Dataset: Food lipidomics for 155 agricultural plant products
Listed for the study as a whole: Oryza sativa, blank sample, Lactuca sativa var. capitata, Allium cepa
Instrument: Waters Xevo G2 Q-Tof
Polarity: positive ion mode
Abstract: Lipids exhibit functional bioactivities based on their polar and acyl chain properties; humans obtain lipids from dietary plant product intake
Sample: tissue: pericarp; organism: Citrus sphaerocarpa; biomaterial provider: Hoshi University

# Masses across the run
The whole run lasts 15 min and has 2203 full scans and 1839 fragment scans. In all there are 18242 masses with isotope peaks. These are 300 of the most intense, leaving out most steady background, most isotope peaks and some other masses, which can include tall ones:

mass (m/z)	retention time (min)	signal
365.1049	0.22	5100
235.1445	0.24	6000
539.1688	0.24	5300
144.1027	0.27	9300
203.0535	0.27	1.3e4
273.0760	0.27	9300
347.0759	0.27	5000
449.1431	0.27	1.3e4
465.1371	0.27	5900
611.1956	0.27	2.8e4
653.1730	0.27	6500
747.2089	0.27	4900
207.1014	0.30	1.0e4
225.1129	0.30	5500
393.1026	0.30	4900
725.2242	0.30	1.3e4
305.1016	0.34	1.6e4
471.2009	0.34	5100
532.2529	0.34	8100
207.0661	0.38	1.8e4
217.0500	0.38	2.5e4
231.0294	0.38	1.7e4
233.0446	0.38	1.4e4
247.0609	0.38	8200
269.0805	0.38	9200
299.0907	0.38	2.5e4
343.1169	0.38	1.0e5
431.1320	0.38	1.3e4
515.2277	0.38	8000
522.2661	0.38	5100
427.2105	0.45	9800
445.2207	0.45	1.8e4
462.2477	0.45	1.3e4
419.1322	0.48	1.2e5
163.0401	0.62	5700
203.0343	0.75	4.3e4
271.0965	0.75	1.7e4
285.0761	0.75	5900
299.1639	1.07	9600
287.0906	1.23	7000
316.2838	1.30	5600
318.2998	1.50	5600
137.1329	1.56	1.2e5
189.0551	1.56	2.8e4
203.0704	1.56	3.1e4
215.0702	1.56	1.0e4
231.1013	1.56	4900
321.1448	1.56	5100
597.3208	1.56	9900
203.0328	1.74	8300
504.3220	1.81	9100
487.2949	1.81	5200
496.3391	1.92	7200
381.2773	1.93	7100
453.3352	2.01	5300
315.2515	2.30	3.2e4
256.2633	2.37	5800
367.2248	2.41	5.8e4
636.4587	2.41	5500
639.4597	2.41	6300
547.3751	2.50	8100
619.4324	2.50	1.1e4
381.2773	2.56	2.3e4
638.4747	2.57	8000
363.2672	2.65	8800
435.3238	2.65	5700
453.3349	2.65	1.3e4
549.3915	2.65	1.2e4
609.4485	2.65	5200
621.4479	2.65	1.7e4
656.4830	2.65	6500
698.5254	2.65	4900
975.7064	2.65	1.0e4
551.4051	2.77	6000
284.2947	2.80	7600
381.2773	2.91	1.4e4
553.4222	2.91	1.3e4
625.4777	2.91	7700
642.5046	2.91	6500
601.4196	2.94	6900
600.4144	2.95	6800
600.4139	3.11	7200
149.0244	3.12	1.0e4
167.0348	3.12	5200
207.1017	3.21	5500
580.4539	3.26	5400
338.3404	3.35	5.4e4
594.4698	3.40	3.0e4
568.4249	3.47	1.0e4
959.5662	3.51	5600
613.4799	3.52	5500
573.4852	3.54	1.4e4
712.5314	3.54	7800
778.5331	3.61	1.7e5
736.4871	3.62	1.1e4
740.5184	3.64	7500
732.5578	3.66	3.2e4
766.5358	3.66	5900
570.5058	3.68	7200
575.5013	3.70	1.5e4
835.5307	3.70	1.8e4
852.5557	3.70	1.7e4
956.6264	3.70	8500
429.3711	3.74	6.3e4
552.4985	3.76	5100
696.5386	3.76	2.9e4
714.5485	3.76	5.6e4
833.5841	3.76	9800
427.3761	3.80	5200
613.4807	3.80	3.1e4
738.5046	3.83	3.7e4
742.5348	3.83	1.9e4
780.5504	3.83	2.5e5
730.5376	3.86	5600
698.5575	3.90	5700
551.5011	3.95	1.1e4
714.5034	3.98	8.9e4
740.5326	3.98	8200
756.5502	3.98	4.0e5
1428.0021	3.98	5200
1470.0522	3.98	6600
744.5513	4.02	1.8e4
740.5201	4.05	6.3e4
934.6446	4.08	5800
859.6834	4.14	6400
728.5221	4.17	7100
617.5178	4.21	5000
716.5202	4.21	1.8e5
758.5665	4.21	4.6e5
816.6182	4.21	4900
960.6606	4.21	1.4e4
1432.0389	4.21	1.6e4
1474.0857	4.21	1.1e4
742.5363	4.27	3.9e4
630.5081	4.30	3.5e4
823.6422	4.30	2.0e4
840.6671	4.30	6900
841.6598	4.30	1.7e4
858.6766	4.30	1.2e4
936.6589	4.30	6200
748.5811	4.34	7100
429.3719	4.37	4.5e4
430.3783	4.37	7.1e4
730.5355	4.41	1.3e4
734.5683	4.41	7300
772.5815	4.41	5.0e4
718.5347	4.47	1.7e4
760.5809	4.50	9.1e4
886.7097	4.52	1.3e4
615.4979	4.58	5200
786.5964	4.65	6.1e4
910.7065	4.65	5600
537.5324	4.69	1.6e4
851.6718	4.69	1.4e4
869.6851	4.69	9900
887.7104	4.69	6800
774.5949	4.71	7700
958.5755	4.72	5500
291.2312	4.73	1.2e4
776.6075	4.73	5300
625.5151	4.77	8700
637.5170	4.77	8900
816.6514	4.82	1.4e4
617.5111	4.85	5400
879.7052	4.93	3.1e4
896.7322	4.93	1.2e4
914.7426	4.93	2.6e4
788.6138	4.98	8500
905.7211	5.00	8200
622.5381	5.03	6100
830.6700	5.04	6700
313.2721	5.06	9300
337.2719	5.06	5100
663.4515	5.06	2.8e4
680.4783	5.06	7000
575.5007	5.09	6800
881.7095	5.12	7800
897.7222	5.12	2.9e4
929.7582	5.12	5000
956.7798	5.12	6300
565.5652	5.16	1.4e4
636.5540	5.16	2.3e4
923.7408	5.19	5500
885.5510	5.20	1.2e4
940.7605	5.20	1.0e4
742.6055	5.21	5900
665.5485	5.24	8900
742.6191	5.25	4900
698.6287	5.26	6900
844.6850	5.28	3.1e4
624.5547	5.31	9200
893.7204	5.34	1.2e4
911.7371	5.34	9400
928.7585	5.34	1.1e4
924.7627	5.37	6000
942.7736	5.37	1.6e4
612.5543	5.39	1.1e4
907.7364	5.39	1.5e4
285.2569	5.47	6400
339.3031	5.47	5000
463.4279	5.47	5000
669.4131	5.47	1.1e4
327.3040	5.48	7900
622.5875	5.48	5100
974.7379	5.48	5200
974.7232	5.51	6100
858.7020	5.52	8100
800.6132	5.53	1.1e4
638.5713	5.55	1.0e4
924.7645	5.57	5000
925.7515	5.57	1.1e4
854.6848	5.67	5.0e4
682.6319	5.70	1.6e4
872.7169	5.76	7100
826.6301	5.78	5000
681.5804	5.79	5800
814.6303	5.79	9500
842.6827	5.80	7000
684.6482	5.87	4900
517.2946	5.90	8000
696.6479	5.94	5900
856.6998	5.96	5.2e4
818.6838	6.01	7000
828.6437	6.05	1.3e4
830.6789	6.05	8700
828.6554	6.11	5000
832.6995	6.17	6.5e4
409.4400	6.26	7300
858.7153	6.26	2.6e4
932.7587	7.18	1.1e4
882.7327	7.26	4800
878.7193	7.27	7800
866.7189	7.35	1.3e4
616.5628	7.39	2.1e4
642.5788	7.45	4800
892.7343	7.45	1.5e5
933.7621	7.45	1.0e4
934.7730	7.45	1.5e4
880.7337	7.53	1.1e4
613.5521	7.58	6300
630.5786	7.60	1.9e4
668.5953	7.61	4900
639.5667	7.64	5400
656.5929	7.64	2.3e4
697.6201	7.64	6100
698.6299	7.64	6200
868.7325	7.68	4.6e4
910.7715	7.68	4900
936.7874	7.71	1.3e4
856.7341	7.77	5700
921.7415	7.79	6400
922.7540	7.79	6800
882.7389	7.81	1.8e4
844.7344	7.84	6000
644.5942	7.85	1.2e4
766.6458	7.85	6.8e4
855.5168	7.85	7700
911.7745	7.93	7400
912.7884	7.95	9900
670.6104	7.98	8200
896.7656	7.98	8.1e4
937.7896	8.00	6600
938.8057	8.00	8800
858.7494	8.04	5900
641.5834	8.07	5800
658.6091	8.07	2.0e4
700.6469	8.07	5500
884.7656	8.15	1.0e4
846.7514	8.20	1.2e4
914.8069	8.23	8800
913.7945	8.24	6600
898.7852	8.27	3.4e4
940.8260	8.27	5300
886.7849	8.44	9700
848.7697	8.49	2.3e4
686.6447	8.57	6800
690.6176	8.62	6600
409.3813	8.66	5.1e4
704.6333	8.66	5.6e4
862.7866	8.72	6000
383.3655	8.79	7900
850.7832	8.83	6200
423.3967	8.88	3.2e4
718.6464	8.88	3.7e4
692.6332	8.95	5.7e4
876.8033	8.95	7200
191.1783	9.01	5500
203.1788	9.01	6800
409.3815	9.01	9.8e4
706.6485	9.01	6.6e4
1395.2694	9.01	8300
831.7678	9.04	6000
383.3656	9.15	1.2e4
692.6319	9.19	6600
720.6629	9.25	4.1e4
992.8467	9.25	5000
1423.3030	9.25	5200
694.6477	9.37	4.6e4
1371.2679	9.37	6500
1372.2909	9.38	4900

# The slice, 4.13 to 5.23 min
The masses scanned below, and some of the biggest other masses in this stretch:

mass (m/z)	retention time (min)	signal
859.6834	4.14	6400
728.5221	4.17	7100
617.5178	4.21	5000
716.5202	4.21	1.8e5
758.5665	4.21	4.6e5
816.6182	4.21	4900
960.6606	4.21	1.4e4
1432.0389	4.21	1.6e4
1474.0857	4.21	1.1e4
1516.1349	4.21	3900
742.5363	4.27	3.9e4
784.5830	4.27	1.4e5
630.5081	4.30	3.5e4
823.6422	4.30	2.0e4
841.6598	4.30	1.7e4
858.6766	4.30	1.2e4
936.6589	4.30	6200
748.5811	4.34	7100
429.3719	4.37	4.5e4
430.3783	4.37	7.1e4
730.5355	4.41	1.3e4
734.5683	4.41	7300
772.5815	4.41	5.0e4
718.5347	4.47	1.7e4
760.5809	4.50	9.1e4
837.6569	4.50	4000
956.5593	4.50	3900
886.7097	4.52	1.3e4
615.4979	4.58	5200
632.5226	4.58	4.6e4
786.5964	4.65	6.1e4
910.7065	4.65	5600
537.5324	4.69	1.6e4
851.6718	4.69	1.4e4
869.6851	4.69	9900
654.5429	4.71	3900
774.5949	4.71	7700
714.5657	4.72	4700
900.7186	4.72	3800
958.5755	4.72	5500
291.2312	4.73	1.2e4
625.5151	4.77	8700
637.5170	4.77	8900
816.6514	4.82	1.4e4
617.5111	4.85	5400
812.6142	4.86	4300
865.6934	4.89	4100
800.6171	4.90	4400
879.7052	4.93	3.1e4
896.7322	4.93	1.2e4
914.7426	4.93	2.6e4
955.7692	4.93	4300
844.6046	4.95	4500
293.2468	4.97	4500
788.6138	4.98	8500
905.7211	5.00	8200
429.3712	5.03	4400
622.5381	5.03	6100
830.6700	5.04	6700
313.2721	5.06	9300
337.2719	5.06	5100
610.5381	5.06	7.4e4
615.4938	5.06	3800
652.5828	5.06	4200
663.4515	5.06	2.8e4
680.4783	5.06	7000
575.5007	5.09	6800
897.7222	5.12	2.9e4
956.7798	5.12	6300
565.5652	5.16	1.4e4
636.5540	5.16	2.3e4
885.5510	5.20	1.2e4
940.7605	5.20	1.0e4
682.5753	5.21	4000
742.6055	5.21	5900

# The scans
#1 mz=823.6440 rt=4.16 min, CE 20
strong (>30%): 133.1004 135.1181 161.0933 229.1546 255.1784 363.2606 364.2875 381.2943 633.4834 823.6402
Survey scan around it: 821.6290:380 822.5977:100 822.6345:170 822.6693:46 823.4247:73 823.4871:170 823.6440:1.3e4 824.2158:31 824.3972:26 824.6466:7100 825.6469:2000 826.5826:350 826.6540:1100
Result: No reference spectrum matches. Formula: undetermined.

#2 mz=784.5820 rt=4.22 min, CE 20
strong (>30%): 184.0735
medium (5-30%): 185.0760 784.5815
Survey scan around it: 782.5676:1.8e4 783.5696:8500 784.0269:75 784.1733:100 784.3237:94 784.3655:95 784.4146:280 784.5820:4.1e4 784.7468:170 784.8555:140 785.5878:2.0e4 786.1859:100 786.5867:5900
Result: Likely formula C44H82NO8P ([M+H]+, ion C44H83NO8P+). Likely class: Glycerophospholipids.
Annotated peaks: 184.0735: C5H15NO4P+; 784.5815: C44H83NO8P+ (precursor)

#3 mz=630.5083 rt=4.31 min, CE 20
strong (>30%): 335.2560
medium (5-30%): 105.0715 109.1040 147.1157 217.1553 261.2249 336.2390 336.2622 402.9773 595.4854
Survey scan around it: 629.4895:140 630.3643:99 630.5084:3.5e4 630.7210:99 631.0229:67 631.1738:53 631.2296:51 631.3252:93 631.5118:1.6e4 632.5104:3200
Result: Likely formula C39H64O5 ([M+NH4]+, ion C39H68NO5+). Likely class: Glycerolipids. A better scan would help confirm this.
Annotated peaks: 335.2560: C21H35O3+

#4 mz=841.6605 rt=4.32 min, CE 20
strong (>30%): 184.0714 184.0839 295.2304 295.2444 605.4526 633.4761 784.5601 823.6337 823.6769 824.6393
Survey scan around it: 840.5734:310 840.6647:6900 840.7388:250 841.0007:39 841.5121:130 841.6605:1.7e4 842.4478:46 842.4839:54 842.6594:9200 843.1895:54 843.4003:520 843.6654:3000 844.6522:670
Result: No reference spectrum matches. Formula: undetermined. Losses from the precursor: NH3 to 824.6393.

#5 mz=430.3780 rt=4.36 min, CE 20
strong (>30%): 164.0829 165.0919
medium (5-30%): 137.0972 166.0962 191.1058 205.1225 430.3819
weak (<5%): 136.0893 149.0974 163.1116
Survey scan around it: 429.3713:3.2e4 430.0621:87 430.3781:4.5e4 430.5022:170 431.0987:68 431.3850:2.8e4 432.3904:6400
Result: Tentative composition C29H49O2+. The selected precursor is its M+1 isotope peak.

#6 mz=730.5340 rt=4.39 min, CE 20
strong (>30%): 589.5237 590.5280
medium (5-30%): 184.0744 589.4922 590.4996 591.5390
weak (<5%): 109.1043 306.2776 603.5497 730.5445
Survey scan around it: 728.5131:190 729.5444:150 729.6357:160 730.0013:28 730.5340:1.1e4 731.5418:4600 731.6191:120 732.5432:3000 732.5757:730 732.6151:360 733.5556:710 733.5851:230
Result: Lipid: PE 35:2 (C40H76NO8P, [M+H]+).
Annotated peaks: 306.2776: C20H36NO+; 730.5445: C40H77NO8P+ (precursor)

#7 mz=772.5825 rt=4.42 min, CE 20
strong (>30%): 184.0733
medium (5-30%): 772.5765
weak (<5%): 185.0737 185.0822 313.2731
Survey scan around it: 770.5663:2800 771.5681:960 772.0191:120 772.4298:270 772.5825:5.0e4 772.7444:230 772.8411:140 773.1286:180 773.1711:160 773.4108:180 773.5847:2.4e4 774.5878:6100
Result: Likely formula C43H82NO8P ([M+H]+, ion C43H83NO8P+). Likely class: Glycerophospholipids.
Annotated peaks: 184.0733: C5H15NO4P+; 185.0822: C9H13O4+; 772.5765: C43H83NO8P+ (precursor)

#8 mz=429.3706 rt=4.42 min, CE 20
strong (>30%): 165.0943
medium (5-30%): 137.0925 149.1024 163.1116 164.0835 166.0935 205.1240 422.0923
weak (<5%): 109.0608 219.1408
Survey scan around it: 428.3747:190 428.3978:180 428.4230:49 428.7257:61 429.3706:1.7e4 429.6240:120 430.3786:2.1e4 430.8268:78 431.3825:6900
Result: Ion formula C29H49O2+; adduct and structure open. Much of the strong signal is not assigned to this ion.

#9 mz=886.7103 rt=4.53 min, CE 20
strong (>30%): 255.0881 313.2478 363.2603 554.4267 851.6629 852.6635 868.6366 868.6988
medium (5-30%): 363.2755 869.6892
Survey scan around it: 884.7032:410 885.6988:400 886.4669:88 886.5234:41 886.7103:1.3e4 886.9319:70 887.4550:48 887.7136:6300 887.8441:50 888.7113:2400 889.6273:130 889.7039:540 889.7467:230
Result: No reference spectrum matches. Formula: undetermined. Losses from the precursor: NH3 to 869.6892, H2O to 868.6988.

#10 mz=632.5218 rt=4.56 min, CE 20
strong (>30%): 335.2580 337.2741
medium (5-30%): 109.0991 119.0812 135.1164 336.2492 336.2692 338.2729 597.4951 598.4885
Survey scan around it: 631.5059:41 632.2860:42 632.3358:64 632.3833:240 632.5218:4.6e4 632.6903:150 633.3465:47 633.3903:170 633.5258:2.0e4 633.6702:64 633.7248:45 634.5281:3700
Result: Likely formula C39H66O5 ([M+NH4]+, ion C39H70NO5+). Likely class: Glycerolipids. A better scan would help confirm this.
Annotated peaks: 135.1164: C10H15+; 335.2580: C21H35O3+; 336.2692: C24H34N+; 337.2741: C21H37O3+

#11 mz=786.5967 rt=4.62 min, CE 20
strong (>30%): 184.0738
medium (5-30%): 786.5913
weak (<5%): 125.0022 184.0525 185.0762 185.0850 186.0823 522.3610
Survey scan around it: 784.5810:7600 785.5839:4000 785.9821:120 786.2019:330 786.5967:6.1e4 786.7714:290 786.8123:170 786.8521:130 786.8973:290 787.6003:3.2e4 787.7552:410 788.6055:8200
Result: phosphatidylcholine; PC 36:2; C44H84NO8P; [M+H]+.
Annotated peaks: 184.0738: C5H15NO4P+

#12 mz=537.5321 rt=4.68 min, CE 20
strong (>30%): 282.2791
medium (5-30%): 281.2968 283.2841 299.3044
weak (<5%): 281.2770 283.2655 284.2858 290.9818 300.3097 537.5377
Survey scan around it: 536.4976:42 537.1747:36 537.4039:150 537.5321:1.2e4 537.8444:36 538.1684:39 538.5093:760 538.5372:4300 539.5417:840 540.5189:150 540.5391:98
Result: Tentatively N-[2-(hexadecanoylamino)ethyl]hexadecanamide, CCCCCCCCCCCCCCCC(=O)NCCNC(=O)CCCCCCCCCCCCCCC or a related isomer (C34H68N2O2, [M+H]+). Likely class: Fatty Acyls.
Annotated peaks: 281.2968: C18H37N2+; 282.2791: C18H36NO+; 299.3044: C18H39N2O+; 537.5377: C34H69N2O2+ (precursor)

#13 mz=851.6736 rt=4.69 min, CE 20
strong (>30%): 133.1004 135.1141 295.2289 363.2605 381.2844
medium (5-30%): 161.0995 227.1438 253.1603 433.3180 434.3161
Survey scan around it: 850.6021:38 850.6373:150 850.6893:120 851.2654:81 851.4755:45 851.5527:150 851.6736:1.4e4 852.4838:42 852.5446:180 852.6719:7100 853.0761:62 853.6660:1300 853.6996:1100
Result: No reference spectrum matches. Formula: undetermined.

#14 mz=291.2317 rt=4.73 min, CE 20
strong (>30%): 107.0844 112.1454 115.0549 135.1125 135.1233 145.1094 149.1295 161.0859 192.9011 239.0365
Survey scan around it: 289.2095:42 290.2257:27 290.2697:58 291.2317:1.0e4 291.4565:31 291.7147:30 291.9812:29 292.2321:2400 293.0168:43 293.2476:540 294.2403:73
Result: Tentative composition C19H31O2+. A better scan would help confirm this. Much of the strong signal is not assigned to this ion.

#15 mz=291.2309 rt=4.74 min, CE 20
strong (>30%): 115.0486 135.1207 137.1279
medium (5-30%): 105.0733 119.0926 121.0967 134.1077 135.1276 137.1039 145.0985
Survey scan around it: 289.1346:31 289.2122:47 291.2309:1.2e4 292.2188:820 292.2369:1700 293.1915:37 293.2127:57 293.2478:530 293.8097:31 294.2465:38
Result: Tentative composition C19H31O2+. Much of the strong signal is not assigned to this ion.

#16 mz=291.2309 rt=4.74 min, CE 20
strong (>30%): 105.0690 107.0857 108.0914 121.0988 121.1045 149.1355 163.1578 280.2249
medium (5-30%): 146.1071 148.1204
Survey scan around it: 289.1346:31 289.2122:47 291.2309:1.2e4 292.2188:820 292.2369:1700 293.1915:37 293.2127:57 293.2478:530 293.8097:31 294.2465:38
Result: Ion formula C19H31O2+; adduct and structure open. Much of the strong signal is not assigned to this ion.

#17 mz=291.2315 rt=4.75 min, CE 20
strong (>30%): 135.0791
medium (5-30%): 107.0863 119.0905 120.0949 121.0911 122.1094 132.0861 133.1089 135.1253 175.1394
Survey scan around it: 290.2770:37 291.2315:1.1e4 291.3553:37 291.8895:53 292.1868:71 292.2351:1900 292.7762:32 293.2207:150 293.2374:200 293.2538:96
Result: Tentative composition C19H31O2+.

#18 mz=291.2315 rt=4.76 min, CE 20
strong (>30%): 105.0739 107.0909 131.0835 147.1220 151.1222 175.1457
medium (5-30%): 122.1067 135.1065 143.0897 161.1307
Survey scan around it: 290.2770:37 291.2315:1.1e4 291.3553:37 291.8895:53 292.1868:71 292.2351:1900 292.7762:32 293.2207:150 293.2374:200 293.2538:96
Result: Tentative composition C19H31O2+. A better scan would help confirm this. Much of the strong signal is not assigned to this ion.

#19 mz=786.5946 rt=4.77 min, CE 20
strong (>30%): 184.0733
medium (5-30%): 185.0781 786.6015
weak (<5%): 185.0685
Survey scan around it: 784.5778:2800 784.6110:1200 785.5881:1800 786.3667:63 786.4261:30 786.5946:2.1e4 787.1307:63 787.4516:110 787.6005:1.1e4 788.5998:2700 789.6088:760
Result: Tentative composition C44H85NO8P+.
Annotated peaks: 184.0733: C5H15NO4P+; 786.6015: C44H85NO8P+ (precursor)

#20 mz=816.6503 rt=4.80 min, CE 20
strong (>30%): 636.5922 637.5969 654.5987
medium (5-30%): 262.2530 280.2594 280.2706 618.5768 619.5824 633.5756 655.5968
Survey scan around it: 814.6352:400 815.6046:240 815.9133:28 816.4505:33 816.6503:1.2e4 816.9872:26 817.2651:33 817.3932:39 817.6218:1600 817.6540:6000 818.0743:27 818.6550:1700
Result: Tentatively the lipid HexCer 40:1;O4 (C46H89NO10, [M+H]+).
Annotated peaks: 262.2530: C18H32N+; 618.5768: C44H74O+•; 619.5824: C44H75O+; 636.5922: C40H78NO4+; 654.5987: C40H80NO5+

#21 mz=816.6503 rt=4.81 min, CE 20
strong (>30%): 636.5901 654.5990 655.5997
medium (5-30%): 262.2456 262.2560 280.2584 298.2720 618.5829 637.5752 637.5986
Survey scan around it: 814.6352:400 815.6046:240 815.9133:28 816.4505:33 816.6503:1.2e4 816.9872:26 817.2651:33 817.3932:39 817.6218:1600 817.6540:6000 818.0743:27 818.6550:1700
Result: Likely formula C46H89NO10 ([M+H]+, ion C46H90NO10+). Likely class: Sphingolipids.
Annotated peaks: 298.2720: C18H36NO2+; 618.5829: C40H76NO3+; 636.5901: C40H78NO4+; 637.5752: C40H77O5+; 654.5990: C40H80NO5+

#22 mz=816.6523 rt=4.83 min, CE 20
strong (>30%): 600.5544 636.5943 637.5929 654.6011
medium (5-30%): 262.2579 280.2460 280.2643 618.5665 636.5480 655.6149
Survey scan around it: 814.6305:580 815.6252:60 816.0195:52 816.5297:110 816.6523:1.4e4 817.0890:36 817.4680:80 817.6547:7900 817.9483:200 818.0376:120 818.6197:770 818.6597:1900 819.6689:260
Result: Tentatively the lipid HexCer 40:1;O4 (C46H89NO10, [M+H]+).
Annotated peaks: 280.2643: C18H34NO+; 600.5544: C36H74NO5+; 618.5665: C36H76NO6+; 636.5480: C43H72O3+•; 636.5943: C40H78NO4+; 637.5929: C44H77O2+; 654.6011: C40H80NO5+

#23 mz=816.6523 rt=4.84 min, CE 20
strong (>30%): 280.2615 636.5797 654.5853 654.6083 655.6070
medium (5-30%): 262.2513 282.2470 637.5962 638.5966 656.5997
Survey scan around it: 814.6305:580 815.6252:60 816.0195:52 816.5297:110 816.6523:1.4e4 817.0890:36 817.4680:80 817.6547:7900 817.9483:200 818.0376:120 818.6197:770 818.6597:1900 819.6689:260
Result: Likely formula C46H89NO10 ([M+H]+, ion C46H90NO10+). Likely class: Sphingolipids.
Annotated peaks: 262.2513: C18H32N+; 636.5797: C44H76O2+•; 637.5962: C44H77O2+; 654.5853: C43H76NO3+; 655.6070: C44H79O3+; 656.5997: C43H78NO3+

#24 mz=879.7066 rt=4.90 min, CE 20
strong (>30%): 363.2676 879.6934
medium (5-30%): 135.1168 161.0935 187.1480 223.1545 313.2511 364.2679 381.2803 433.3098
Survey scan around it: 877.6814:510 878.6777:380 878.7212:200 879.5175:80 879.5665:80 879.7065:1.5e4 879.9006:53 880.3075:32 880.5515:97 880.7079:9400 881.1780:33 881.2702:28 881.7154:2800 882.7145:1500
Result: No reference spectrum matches. Formula: undetermined. Fragments with one fitting formula: 135.1168 C10H15+.

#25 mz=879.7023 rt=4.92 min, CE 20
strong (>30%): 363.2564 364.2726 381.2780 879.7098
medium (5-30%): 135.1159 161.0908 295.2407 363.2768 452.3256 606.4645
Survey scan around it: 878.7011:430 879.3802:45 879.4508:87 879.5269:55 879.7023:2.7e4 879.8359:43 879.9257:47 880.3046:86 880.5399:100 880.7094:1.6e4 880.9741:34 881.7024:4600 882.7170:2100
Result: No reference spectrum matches. Formula: undetermined.

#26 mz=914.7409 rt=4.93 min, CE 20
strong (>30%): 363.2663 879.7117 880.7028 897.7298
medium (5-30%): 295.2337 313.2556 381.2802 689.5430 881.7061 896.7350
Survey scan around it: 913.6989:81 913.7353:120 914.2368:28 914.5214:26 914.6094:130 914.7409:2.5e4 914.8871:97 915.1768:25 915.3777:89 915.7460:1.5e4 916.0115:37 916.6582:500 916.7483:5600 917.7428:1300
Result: Tentatively the lipid HexCer 50:5;O3 (C56H101NO9, [M+H-H2O]+).
Annotated peaks: 363.2663: C26H35O+; 381.2802: C26H37O2+; 879.7117: C56H95O7+ loss of H2O + NH3; 880.7028: C55H94NO7+; 896.7350: C56H98NO7+ loss of H2O

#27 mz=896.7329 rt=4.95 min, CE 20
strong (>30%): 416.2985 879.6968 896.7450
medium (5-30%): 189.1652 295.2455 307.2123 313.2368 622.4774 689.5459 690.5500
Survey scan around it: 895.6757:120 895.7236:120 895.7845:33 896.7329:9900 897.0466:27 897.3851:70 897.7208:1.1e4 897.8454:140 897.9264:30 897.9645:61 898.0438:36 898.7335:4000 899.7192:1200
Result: Comes out with scan 26, and the two masses fit one molecule, C56H101NO9, as [M+H-H2O]+ there and [M+H-2H2O]+ here. Tentatively the lipid HexCer 50:5;O3 (C56H101NO9, [M+H-2H2O]+). Another ion of the same compound would help confirm this.
Annotated peaks: 307.2123: C15H31O6+; 313.2368: C18H33O4+; 416.2985: C22H42NO6+; 622.4774: C37H66O7+•

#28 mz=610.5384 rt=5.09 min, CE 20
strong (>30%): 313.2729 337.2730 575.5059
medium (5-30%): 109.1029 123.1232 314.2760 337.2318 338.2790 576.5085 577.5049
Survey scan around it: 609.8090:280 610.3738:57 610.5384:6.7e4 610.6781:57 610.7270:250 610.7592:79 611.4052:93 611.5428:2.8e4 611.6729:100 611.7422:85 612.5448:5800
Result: The fragments point to diacylglycerol: DG 16:0_18:2, C37H68O5, [M+NH4]+.
Annotated peaks: 313.2729: C19H37O3+; 337.2730: C21H37O3+; 575.5059: C37H67O4+ loss of H2O + NH3

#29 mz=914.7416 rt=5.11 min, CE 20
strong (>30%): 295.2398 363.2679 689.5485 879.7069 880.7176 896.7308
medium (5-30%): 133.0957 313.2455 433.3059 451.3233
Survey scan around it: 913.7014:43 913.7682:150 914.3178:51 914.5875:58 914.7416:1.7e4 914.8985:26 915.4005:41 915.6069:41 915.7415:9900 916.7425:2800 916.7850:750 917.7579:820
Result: Ion formula C56H100NO8+; adduct and structure open. Likely class: Glycerolipids.
Annotated peaks: 363.2679: C26H35O+; 879.7069: C56H95O7+ loss of H2O + NH3; 880.7176: C56H96O7+•; 896.7308: C56H98NO7+ loss of H2O

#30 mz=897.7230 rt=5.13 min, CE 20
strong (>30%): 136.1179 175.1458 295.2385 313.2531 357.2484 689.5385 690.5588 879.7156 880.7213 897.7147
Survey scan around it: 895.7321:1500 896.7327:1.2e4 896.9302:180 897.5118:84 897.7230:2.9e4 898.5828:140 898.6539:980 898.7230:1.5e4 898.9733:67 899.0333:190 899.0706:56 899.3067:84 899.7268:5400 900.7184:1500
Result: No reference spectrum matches. Formula: undetermined. Losses from the precursor: H2O to 879.7156.

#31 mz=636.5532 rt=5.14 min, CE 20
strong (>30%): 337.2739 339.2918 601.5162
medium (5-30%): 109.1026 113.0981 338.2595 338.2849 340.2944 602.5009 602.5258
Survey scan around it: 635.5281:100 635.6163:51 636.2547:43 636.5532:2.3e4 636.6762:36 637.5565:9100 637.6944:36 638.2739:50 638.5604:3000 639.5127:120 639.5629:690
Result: Ion formula C39H74NO5+; adduct and structure open.
Annotated peaks: 337.2739: C21H37O3+; 338.2595: C24H34O+•; 338.2849: C24H36N+; 339.2918: C24H37N+•; 601.5162: C39H69O4+ loss of H2O + NH3; 602.5258: C39H70O4+•

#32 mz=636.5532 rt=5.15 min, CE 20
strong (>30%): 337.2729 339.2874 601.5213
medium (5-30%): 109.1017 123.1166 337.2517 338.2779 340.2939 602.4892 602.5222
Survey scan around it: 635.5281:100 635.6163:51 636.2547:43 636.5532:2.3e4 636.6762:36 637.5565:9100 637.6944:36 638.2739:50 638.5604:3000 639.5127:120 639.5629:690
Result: Level 3: DG 18:1_18:2 | C39H70O5 | [M+NH4]+.
Annotated peaks: 109.1017: C8H13+; 123.1166: C9H15+; 337.2517: C24H33O+; 337.2729: C21H37O3+; 339.2874: C21H39O3+; 601.5213: C39H69O4+ loss of H2O + NH3

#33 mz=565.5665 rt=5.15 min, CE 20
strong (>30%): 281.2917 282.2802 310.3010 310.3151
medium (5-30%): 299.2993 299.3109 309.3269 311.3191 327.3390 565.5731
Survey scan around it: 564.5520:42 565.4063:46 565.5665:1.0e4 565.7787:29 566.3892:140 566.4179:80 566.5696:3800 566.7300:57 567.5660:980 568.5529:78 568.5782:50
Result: Tentatively N-[2-(hexadecanoylamino)ethyl]octadecanamide, CCCCCCCCCCCCCCCCCC(=O)NCCNC(=O)CCCCCCCCCCCCCCC or a related isomer (C36H72N2O2, [M+H]+). A better scan would help confirm this.
Annotated peaks: 282.2802: C18H36NO+; 309.3269: C20H41N2+; 327.3390: C20H43N2O+; 565.5731: C36H73N2O2+ (precursor)

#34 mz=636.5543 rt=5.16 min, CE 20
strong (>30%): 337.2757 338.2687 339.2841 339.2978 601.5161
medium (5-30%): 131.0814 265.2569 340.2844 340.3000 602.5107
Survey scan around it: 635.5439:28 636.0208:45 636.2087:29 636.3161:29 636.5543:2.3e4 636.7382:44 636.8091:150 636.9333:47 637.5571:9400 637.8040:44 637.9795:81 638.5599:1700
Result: Ion formula C39H74NO5+; adduct and structure open. Likely class: Glycerolipids.
Annotated peaks: 338.2687: C20H36NO3+; 601.5161: C39H69O4+ loss of H2O + NH3; 602.5107: C38H68NO4+

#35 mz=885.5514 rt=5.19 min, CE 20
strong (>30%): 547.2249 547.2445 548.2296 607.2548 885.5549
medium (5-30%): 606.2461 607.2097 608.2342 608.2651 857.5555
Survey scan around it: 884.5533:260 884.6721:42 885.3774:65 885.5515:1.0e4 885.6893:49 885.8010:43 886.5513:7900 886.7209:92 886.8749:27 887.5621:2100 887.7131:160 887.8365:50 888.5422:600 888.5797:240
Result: Likely formula C55H72N4O6 ([M+H]+, ion C55H73N4O6+). Likely class: Tetrapyrroles and derivatives.
Annotated peaks: 547.2249: C34H31N2O5+; 547.2445: C36H35O5+; 548.2296: C34H32N2O5+•; 606.2461: C35H34N4O6+•; 607.2548: C35H35N4O6+; 608.2651: C35H36N4O6+•; 857.5555: C54H73N4O5+ loss of CO; 885.5549: C55H73N4O6+ (precursor)

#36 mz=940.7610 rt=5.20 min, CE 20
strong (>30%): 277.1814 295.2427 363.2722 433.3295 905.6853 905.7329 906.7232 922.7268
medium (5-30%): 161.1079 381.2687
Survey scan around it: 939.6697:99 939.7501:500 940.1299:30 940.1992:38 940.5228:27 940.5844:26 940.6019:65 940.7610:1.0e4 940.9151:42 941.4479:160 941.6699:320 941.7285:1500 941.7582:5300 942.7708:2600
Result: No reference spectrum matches. Formula: undetermined.

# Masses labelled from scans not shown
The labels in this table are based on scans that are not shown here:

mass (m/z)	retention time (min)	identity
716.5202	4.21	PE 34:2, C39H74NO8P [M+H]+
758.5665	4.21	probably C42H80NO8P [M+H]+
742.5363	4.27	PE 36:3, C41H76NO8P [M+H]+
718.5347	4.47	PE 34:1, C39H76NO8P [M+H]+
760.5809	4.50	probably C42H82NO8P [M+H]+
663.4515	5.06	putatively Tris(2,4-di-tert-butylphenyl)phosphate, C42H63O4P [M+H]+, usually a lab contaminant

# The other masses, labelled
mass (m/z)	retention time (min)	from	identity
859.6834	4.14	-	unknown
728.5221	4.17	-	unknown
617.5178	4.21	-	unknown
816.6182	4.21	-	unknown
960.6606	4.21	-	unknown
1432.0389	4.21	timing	probably [2M+H]+ of the molecule that gives 716.5202 (PE 34:2)
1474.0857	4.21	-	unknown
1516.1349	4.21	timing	probably [2M+H]+ of the molecule that gives 758.5665 (C42H80NO8P)
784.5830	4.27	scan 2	probably C44H82NO8P [M+H]+
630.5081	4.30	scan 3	probably C39H64O5 [M+NH4]+
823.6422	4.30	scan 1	unknown
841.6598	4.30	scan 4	unknown
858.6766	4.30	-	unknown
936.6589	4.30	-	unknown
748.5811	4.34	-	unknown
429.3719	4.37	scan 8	probably C29H49O2+ (the spectrum may be mixed)
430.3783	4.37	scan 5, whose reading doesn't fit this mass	unknown
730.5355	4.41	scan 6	PE 35:2, C40H76NO8P [M+H]+
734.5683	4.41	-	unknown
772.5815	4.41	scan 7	probably C43H82NO8P [M+H]+
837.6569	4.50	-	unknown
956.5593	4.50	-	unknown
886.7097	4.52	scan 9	unknown
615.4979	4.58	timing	probably [M+H]+ of the molecule that gives 632.5226 (C39H66O5)
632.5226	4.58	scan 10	probably C39H66O5 [M+NH4]+
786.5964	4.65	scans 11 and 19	PC 36:2, C44H84NO8P [M+H]+
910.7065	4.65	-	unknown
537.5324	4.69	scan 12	tentatively N-[2-(hexadecanoylamino)ethyl]hexadecanamide or an isomer, C34H68N2O2 [M+H]+, usually a lab contaminant
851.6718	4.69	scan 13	unknown
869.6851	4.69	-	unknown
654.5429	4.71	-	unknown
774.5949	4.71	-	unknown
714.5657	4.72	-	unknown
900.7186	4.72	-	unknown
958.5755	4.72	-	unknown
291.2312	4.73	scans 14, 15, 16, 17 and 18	tentatively C19H31O2+ (the spectrum may be mixed)
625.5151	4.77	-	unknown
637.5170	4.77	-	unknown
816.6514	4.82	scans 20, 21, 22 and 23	tentatively HexCer 40:1;O4, C46H89NO10 [M+H]+
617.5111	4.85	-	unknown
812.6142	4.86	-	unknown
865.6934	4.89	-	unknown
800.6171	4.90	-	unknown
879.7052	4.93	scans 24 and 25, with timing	probably an in-source fragment of the molecule that gives 914.7426 (tentatively HexCer 50:5;O3)
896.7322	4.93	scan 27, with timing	probably [M+H-2H2O]+ of the molecule that gives 914.7426 (tentatively HexCer 50:5;O3)
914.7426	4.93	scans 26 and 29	tentatively HexCer 50:5;O3, C56H101NO9 [M+H-H2O]+
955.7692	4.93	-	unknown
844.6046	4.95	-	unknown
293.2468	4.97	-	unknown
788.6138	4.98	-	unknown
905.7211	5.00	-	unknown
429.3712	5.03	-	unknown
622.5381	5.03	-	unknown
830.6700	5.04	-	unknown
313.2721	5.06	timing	probably an in-source fragment of the molecule that gives 610.5381 (DG 16:0_18:2)
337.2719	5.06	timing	probably an in-source fragment of the molecule that gives 610.5381 (DG 16:0_18:2)
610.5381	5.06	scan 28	DG 16:0_18:2, C37H68O5 [M+NH4]+
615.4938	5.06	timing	probably [M+Na]+ of the molecule that gives 610.5381 (DG 16:0_18:2)
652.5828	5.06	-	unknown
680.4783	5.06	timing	probably [M+NH4]+ of the molecule that gives 663.4515 (putatively Tris(2,4-di-tert-butylphenyl)phosphate), usually a lab contaminant
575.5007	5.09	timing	probably [M+H-H2O]+ of the molecule that gives 610.5381 (DG 16:0_18:2)
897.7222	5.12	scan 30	unknown
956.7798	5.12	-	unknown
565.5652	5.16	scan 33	tentatively N-[2-(hexadecanoylamino)ethyl]octadecanamide or an isomer, C36H72N2O2 [M+H]+, usually a lab contaminant
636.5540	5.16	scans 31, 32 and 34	DG 18:1_18:2, C39H70O5 [M+NH4]+
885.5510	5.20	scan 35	probably C55H72N4O6 [M+H]+
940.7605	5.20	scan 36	unknown
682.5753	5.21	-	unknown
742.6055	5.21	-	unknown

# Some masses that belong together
- At 4.21 min, 2 masses probably come from one molecule, PE 34:2 (C39H74NO8P): 716.5202 [M+H]+ and 1432.0389 [2M+H]+.
- At 4.21 min, 2 masses probably come from one molecule, C42H80NO8P: 758.5665 [M+H]+ and 1516.1349 [2M+H]+.
- At 4.58 min, 2 masses probably come from one molecule, C39H66O5: 632.5226 [M+NH4]+ and 615.4979 [M+H]+.
- At 4.93 min, 3 masses probably come from one molecule, tentatively HexCer 50:5;O3 (C56H101NO9): 914.7426 [M+H-H2O]+, 896.7322 [M+H-2H2O]+ and 879.7052 fragment.
- At 5.06 min, 5 masses probably come from one molecule, DG 16:0_18:2 (C37H68O5): 610.5381 [M+NH4]+, 615.4938 [M+Na]+, 575.5007 [M+H-H2O]+, 313.2721 fragment and 337.2719 fragment.
- At 5.06 min, 2 masses probably come from one molecule, putatively Tris(2,4-di-tert-butylphenyl)phosphate (C42H63O4P), usually a lab contaminant: 663.4515 [M+H]+ and 680.4783 [M+NH4]+.